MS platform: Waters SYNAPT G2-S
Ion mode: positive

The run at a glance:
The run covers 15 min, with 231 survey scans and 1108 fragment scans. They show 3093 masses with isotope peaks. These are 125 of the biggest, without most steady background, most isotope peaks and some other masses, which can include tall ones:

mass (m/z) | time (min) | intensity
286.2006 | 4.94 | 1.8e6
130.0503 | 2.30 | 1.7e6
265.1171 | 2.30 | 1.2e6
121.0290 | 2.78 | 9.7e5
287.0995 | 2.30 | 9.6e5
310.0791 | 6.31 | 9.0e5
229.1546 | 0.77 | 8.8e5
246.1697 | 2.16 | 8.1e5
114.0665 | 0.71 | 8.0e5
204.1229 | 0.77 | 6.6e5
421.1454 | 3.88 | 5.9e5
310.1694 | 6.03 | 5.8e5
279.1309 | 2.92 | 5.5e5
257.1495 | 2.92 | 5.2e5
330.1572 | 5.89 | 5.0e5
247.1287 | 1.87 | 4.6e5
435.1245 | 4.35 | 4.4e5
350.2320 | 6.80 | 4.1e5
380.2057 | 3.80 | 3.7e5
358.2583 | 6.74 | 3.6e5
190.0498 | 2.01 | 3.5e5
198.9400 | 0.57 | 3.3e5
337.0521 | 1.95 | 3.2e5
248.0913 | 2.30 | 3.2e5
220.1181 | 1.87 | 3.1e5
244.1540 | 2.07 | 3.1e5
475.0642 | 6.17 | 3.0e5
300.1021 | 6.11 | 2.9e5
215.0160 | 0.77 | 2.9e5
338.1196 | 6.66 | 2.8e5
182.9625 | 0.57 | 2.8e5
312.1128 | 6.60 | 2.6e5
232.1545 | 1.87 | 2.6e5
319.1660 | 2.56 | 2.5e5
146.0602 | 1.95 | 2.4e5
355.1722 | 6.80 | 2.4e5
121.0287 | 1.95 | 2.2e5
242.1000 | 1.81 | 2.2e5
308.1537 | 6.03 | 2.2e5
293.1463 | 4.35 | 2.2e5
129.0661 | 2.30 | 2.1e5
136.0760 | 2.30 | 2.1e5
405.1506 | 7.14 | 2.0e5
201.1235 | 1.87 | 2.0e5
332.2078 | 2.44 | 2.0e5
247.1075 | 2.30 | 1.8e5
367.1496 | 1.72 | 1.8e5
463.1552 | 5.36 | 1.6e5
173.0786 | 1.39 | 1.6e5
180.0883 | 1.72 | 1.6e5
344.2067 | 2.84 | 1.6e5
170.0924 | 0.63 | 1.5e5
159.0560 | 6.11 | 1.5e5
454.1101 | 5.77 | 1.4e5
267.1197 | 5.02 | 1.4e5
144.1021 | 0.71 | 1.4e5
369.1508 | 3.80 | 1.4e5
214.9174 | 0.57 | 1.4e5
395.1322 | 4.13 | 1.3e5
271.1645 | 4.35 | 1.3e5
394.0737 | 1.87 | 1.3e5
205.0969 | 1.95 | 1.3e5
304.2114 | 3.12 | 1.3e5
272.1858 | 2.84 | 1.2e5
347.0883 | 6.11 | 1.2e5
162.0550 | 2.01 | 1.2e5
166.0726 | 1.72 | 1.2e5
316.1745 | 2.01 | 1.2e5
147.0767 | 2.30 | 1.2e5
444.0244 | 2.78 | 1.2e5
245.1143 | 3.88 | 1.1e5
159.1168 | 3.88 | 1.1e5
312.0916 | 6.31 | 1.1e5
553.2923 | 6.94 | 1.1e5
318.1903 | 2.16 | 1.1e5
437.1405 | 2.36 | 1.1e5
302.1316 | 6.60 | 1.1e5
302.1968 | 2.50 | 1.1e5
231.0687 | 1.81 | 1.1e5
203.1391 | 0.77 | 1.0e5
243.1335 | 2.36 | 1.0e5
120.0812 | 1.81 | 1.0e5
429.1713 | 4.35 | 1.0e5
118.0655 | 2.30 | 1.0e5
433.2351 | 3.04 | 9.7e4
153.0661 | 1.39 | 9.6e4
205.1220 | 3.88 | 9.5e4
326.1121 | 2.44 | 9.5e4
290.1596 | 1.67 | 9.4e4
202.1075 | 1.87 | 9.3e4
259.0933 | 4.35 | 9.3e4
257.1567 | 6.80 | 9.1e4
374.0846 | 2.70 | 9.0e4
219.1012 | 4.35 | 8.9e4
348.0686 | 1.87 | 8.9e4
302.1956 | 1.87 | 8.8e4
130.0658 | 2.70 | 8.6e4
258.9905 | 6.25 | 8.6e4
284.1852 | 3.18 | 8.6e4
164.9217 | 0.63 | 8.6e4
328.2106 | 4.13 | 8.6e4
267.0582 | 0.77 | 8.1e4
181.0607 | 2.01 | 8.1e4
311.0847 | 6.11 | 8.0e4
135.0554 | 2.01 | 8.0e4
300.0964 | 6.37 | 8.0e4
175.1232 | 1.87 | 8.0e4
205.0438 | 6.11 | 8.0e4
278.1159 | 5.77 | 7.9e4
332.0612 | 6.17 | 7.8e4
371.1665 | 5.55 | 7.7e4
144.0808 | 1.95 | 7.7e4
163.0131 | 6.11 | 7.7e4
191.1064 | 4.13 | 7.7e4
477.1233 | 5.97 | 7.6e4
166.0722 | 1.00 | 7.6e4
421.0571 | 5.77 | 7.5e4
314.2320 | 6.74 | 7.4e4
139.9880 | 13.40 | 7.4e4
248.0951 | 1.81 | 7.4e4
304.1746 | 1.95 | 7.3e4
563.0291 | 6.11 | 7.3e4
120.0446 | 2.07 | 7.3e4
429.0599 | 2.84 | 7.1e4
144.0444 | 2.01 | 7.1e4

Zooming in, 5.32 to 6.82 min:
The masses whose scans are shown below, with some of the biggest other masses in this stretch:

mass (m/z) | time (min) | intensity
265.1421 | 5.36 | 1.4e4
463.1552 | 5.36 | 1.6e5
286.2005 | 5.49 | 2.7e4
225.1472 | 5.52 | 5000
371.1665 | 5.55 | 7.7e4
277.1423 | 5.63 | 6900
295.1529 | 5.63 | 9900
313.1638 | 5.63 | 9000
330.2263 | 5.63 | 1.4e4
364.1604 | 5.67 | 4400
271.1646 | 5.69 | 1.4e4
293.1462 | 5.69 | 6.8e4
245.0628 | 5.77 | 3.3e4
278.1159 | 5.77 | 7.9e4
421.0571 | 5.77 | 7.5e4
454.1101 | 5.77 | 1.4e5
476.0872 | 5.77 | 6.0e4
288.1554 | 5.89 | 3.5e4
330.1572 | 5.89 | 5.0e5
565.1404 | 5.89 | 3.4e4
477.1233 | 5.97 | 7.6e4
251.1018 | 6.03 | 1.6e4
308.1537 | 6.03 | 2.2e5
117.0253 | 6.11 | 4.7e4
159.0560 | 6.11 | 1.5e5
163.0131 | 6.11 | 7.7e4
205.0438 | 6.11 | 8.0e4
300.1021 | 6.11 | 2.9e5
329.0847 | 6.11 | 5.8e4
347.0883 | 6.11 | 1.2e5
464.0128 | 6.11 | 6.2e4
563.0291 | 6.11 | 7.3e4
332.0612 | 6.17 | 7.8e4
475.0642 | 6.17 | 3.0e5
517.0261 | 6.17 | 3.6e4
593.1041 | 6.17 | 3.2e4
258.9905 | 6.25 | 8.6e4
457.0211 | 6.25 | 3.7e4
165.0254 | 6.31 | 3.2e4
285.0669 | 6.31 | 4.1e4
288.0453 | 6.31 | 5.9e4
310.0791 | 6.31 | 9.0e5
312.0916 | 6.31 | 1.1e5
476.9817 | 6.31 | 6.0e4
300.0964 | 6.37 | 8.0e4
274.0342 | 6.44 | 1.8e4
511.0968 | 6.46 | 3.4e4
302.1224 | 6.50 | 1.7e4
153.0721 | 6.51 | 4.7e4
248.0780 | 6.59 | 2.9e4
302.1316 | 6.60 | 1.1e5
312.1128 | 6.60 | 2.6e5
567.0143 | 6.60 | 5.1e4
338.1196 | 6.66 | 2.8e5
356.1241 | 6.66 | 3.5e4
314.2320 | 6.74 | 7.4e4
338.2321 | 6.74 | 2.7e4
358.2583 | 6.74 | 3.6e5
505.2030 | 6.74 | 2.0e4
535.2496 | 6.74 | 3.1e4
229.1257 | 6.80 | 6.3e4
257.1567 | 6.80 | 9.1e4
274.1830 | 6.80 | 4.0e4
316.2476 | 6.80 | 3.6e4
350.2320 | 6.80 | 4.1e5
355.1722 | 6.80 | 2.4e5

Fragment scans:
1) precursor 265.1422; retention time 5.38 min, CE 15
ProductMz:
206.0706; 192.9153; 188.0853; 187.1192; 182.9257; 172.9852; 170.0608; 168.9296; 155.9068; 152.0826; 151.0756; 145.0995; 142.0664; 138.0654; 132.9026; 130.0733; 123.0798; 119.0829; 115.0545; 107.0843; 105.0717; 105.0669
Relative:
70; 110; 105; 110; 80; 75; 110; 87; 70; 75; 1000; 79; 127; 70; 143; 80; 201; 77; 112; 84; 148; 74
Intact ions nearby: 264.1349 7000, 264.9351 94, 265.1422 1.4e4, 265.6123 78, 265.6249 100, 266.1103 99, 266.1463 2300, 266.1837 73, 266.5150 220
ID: Ion formula probably C15H21O4+. Confidence 0.63.
Assigned peaks: 151.0756 C9H11O2+; 123.0798 C8H11O+; 115.0545 C9H7+; 107.0843 C8H11+
Possible structures for C15H20O4 [M+H]+ (probability): Gamma-CEHC, Cc1c(O)cc2c(c1C)OC(C)(CCC(=O)O)CC2 (31%); something else (69%)

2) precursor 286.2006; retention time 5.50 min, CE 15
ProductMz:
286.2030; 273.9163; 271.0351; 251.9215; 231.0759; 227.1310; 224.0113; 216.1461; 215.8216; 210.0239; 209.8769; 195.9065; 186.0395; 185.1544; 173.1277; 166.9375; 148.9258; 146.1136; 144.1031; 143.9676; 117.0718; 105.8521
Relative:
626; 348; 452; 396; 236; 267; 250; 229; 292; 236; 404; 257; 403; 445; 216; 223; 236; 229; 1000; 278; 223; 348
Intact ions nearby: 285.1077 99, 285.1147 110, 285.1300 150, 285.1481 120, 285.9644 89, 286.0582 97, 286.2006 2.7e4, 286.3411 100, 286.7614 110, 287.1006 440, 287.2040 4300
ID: Ion formula probably C15H28NO4+. Some main peaks are unassigned, so the spectrum may be mixed.

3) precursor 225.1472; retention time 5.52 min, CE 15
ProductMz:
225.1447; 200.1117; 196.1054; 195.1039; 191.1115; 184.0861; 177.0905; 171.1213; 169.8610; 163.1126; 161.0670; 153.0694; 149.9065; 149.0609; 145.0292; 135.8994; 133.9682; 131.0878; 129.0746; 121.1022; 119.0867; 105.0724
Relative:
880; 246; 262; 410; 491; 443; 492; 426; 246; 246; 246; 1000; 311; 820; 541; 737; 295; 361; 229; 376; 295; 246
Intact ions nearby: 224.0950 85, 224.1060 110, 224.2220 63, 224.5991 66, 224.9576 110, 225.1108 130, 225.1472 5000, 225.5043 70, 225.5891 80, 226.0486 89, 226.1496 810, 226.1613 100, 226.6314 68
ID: Not annotated.

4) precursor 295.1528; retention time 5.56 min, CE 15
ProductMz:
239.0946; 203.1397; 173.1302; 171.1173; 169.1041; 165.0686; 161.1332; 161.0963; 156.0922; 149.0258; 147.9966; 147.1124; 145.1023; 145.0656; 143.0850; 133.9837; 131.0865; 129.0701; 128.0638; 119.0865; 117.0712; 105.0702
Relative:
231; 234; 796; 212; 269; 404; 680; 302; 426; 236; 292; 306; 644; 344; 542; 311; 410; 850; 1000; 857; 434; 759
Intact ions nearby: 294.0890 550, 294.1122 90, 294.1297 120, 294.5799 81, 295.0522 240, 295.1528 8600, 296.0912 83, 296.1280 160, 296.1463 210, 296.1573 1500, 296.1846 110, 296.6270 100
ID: Composition C16H23O5+; not identified further. This scan alone may not settle the call.

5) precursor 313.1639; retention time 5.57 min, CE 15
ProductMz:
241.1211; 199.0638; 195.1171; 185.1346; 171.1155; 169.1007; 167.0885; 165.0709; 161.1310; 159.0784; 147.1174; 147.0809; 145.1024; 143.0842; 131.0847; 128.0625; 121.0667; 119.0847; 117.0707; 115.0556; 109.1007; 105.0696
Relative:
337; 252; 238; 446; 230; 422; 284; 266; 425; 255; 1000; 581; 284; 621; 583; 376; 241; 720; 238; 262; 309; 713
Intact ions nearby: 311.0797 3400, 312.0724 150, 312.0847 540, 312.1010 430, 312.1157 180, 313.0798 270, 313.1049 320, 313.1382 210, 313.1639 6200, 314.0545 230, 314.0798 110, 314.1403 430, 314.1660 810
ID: Ion formula probably C16H25O6+. Confidence 0.54.
Assigned peaks: 241.1211 C16H17O2+; 195.1171 C15H15+; 171.1155 C13H15+; 169.1007 C13H13+; 165.0709 C13H9+; 147.1174 C11H15+; 147.0809 C10H11O+; 145.1024 C11H13+; 131.0847 C10H11+; 119.0847 C9H11+; 117.0707 C9H9+; 115.0556 C9H7+; 109.1007 C8H13+; 105.0696 C8H9+

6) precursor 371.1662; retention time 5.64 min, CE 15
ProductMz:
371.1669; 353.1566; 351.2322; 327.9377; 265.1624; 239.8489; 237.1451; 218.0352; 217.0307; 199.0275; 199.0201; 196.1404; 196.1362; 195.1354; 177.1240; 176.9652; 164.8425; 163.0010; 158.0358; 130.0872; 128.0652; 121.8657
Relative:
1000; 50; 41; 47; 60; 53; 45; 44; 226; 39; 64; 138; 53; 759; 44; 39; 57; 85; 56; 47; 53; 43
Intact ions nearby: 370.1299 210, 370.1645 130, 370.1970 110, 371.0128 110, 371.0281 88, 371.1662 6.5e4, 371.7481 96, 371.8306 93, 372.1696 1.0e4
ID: Likely formula C16H28O8 ([M+Na]+, ion C16H28NaO8+). This scan alone may not settle the call. Confidence 0.91.
Assigned peaks: 371.1669 C16H28NaO8+ (precursor); 353.1566 C16H26NaO7+ (H2O lost); 237.1451 C12H22NaO3+; 217.0307 C6H10NaO7+; 199.0201 C6H8NaO6+; 195.1354 C10H20NaO2+; 177.1240 C10H18NaO+

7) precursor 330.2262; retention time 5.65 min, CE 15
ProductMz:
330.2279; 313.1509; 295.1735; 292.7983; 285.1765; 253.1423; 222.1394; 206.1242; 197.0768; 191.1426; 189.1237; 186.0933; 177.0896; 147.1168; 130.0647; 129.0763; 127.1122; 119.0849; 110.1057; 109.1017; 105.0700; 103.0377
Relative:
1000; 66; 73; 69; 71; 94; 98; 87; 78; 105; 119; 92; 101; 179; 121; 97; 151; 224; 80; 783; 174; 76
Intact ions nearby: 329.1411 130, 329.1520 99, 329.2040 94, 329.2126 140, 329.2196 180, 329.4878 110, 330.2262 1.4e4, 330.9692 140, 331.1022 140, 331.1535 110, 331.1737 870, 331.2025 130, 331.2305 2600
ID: Ion formula probably C17H32NO5+. This scan alone may not settle the call. Confidence 0.82.
Assigned peaks: 330.2279 C17H32NO5+ (precursor); 253.1423 C14H21O4+; 147.1168 C11H15+; 130.0647 C9H8N+; 127.1122 C8H15O+; 119.0849 C9H11+; 109.1017 C8H13+; 105.0700 C8H9+; 103.0377 C4H7O3+

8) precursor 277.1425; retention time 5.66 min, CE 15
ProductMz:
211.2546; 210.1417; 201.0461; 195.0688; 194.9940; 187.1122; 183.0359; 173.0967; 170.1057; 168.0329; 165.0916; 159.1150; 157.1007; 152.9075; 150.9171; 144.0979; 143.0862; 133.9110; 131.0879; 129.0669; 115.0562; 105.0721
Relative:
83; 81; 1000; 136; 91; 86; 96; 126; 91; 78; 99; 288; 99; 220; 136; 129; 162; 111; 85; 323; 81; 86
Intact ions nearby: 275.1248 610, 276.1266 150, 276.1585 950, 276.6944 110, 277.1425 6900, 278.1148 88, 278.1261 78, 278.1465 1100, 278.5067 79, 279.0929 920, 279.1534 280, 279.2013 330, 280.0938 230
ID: Ion formula probably C16H21O4+. This ion alone may not settle the call. Some main peaks are unassigned, so the spectrum may be mixed.

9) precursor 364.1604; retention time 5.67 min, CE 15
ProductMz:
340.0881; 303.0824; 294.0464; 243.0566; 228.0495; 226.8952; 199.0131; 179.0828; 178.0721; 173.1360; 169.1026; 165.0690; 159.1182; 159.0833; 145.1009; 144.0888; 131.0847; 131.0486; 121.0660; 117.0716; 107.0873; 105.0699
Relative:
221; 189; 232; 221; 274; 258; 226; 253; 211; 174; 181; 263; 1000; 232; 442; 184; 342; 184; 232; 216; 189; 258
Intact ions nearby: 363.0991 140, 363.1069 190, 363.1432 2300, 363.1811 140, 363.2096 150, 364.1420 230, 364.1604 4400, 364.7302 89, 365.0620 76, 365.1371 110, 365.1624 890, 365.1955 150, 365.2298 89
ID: Low-mass fragments fit 159.1182 C12H15+, 121.0660 C8H9O+, 105.0699 C8H9+.

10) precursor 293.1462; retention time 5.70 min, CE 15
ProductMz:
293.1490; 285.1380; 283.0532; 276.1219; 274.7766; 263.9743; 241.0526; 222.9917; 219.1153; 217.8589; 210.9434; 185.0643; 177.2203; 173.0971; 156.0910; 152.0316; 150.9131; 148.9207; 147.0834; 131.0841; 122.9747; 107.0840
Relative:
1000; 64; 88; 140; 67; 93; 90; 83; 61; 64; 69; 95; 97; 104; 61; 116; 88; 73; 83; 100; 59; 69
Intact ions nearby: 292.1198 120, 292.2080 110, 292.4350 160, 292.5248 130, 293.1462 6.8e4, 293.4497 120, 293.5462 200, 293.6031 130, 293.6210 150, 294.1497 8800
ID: Composition C13H22N2NaO4+; not identified further. This scan alone may not settle the call.

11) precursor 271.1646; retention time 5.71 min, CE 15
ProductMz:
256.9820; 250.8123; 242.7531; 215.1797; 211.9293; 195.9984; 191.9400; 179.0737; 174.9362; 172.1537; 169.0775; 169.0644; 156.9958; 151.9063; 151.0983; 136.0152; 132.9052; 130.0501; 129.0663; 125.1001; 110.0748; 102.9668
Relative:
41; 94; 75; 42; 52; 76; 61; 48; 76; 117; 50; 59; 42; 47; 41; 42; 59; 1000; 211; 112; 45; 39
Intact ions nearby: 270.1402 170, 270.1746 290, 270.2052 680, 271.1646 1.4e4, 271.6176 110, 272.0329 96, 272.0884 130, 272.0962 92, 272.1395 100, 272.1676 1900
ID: Ion formula probably C13H23N2O4+. Confidence 0.60. Likely class: Carboxylic acids and derivatives.
Assigned peaks: 169.0775 C11H9N2+; 130.0501 C5H8NO3+; 129.0663 C5H9N2O2+

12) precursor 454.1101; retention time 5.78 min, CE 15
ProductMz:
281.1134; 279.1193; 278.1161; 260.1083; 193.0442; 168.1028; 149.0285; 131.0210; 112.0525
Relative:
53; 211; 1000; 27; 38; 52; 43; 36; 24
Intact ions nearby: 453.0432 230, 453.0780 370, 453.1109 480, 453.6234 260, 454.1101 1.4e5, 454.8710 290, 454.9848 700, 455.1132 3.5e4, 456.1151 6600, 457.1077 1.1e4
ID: Candidate ion formulas, none certain: C19H24N3O6S2+ 0.15.

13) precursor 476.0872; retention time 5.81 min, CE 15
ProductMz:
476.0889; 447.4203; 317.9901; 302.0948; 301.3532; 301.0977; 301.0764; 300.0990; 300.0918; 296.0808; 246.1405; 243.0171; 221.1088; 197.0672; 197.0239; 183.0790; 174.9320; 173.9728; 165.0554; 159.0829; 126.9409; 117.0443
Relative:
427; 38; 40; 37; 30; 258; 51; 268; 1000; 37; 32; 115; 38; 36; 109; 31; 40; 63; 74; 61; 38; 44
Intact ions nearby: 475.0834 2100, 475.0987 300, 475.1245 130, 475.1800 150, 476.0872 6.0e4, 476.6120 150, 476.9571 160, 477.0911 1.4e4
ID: Unknown.

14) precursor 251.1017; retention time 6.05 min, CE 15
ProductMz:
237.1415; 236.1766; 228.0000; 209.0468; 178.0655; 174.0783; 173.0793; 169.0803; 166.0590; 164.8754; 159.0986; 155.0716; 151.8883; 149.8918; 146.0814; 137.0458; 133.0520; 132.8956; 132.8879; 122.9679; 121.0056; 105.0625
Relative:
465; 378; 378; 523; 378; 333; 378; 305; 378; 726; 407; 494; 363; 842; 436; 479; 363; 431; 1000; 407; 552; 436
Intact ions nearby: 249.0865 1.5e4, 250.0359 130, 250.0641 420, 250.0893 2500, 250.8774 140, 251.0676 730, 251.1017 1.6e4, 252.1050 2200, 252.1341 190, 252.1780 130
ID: Low-mass fragments fit 146.0814 C6H12NO3+.

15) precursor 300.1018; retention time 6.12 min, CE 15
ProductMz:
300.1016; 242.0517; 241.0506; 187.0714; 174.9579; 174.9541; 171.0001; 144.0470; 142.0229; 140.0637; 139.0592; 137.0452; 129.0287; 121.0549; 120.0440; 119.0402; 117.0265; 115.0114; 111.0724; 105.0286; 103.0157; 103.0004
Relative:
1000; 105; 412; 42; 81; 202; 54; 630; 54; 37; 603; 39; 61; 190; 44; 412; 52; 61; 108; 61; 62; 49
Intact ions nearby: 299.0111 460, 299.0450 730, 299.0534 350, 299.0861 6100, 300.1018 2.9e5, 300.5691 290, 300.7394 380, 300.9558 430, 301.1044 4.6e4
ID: Candidate ion formulas, none certain: C12H18N3O4S+ 0.13.

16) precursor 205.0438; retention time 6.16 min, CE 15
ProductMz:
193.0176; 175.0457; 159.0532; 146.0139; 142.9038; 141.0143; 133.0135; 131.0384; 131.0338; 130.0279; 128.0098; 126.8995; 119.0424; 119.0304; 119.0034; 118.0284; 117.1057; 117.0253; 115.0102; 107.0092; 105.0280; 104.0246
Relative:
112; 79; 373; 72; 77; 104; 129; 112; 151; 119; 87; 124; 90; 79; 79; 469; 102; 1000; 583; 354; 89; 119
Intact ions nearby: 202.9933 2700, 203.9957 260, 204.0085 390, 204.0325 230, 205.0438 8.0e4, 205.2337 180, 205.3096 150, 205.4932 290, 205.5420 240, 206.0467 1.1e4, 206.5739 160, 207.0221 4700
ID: Candidate ion formulas, none certain: C10H9N2OS+ 0.10.

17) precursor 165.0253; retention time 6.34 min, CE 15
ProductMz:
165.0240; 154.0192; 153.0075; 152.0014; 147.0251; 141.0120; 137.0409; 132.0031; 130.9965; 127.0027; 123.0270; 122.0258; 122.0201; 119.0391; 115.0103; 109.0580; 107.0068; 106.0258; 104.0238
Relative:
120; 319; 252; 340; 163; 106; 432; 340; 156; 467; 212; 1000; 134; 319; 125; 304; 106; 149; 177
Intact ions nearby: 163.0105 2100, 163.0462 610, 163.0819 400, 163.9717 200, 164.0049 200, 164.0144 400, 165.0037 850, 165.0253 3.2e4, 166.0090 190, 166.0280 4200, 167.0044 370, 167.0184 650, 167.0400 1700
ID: Losses from the precursor: HNCO to 122.0201.

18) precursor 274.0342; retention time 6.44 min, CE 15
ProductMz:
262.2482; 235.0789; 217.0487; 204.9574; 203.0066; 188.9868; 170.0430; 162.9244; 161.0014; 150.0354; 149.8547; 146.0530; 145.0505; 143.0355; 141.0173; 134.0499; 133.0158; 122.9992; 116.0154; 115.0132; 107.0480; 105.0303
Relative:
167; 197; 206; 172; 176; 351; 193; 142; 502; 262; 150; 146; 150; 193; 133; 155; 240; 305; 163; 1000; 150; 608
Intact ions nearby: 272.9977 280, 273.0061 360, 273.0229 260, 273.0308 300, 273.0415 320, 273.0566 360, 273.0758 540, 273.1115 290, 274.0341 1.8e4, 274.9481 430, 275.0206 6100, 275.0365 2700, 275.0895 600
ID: Losses from the precursor: C2H8NO4P to 133.0158.

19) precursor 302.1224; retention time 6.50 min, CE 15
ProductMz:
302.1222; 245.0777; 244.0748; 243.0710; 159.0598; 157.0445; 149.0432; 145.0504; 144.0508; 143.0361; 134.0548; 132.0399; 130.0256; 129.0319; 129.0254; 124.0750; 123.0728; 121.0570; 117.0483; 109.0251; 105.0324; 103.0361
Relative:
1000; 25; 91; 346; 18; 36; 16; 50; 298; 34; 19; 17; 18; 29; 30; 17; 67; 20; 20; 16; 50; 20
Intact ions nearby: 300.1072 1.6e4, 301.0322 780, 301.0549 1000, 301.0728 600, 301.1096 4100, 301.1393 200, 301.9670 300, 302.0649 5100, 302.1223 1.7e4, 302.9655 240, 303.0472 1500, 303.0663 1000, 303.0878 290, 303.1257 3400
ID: Unassigned.

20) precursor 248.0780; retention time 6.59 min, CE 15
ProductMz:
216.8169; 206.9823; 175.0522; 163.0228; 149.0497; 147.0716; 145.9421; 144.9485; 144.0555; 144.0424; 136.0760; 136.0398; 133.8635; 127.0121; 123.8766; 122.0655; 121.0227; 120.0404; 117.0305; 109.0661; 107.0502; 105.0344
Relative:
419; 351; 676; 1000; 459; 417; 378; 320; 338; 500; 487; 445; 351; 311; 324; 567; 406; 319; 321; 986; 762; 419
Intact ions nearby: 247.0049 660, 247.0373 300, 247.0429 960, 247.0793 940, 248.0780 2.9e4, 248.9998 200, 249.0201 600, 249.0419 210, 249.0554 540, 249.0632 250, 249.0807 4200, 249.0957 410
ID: Unknown.

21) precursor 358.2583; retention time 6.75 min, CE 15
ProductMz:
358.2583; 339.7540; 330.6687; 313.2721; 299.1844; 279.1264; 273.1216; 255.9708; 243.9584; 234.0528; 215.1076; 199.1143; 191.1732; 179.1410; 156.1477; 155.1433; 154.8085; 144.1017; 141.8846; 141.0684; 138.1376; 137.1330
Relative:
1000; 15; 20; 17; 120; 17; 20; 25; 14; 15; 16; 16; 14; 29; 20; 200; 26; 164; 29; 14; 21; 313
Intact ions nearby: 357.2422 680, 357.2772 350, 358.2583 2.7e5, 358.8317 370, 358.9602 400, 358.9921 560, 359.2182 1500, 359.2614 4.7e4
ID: Ion formula probably C19H36NO5+. This ion alone may not settle the call. Confidence 0.53.
Assigned peaks: 358.2583 C19H36NO5+ (precursor); 299.1844 C16H27O5+ (C3H9N lost); 155.1433 C10H19O+; 144.1017 C7H14NO2+; 137.1330 C10H17+

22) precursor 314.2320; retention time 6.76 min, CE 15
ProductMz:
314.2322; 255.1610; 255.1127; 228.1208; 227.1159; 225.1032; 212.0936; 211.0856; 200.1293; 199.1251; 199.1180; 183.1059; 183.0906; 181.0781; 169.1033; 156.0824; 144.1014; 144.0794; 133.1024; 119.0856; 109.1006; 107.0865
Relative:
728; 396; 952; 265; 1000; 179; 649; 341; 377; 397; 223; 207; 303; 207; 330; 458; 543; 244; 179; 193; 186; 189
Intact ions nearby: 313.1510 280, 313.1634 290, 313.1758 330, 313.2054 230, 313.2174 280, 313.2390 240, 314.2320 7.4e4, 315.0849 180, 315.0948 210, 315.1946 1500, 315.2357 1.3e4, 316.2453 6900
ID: Composition C17H32NO4+; not identified further. This scan alone may not settle the call. Some main peaks are unassigned, so the spectrum may be mixed.

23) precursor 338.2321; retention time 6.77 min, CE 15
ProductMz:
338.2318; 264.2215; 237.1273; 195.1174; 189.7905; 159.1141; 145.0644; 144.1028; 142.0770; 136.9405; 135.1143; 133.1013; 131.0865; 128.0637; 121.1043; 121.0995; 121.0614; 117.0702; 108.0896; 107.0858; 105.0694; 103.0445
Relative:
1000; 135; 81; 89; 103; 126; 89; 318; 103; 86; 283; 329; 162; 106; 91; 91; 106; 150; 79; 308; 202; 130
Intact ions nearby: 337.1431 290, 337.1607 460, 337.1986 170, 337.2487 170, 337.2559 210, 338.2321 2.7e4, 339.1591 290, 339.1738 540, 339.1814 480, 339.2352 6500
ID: Ion formula probably C19H32NO4+.

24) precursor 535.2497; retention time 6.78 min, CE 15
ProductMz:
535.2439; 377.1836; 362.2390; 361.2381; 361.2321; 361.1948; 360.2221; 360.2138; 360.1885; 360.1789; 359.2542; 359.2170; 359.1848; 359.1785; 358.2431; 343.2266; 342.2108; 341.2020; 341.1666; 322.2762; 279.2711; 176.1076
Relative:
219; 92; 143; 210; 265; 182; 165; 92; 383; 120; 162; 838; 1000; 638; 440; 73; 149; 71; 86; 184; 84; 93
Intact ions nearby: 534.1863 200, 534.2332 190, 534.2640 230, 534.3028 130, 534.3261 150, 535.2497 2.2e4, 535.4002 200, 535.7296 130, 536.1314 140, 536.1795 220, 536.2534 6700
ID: Losses from the precursor: C6H8O6 to 359.2170.

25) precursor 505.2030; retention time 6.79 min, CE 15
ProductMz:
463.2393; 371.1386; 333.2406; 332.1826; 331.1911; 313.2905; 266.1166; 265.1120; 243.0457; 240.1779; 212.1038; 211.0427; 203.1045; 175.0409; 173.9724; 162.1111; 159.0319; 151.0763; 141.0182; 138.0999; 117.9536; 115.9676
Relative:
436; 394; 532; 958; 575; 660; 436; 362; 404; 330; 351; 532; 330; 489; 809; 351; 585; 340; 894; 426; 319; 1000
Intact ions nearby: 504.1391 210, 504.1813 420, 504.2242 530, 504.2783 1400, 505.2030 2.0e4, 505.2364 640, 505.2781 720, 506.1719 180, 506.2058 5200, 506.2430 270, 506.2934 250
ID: Composition C24H34NaO10+; not identified further. This scan alone may not settle the call. Some main peaks are unassigned, so the spectrum may be mixed.

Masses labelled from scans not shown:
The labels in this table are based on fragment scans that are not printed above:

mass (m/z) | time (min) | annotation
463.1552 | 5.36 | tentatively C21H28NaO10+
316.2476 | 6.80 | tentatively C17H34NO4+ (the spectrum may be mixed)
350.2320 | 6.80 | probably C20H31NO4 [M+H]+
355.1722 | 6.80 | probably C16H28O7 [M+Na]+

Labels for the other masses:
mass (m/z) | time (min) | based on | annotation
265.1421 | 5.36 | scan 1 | tentatively C15H21O4+
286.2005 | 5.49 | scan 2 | tentatively C15H28NO4+ (the spectrum may be mixed)
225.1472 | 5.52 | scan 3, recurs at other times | unknown (perhaps background, or a peak's tail)
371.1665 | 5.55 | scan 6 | probably C16H28O8 [M+Na]+
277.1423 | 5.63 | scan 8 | tentatively C16H21O4+ (the spectrum may be mixed)
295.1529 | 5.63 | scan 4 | probably C16H23O5+
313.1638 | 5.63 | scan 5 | tentatively C16H25O6+
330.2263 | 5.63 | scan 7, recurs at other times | tentatively C17H32NO5+ (perhaps background, or a peak's tail)
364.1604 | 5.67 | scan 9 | unknown
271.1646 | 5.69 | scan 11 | tentatively C13H23N2O4+
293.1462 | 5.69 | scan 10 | probably C13H22N2NaO4+
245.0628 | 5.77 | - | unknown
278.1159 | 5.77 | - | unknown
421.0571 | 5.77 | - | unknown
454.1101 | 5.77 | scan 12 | unknown
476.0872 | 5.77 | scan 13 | unknown
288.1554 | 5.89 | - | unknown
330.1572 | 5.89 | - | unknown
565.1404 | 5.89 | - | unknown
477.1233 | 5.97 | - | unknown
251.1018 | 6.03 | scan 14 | unknown
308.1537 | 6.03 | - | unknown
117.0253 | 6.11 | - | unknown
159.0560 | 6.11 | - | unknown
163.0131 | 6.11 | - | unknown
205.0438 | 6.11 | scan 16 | unknown
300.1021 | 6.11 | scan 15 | unknown
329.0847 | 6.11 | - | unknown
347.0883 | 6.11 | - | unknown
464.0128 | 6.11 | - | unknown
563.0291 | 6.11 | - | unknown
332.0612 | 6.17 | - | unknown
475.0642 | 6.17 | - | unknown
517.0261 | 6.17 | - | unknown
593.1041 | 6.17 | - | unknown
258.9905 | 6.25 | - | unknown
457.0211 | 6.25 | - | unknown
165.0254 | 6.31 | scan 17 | unknown
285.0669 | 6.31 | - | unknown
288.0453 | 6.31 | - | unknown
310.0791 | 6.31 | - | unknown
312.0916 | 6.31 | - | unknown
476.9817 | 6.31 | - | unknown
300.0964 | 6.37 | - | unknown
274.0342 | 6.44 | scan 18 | unknown
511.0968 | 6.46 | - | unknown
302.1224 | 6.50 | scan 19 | unknown
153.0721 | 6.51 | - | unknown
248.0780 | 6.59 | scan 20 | unknown
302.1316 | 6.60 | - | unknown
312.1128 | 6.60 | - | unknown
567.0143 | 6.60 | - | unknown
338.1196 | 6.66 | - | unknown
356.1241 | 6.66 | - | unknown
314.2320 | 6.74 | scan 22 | probably C17H32NO4+ (the spectrum may be mixed)
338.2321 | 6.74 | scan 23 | tentatively C19H32NO4+
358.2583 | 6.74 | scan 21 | tentatively C19H36NO5+
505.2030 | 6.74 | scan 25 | probably C24H34NaO10+ (the spectrum may be mixed)
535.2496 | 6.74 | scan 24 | unknown
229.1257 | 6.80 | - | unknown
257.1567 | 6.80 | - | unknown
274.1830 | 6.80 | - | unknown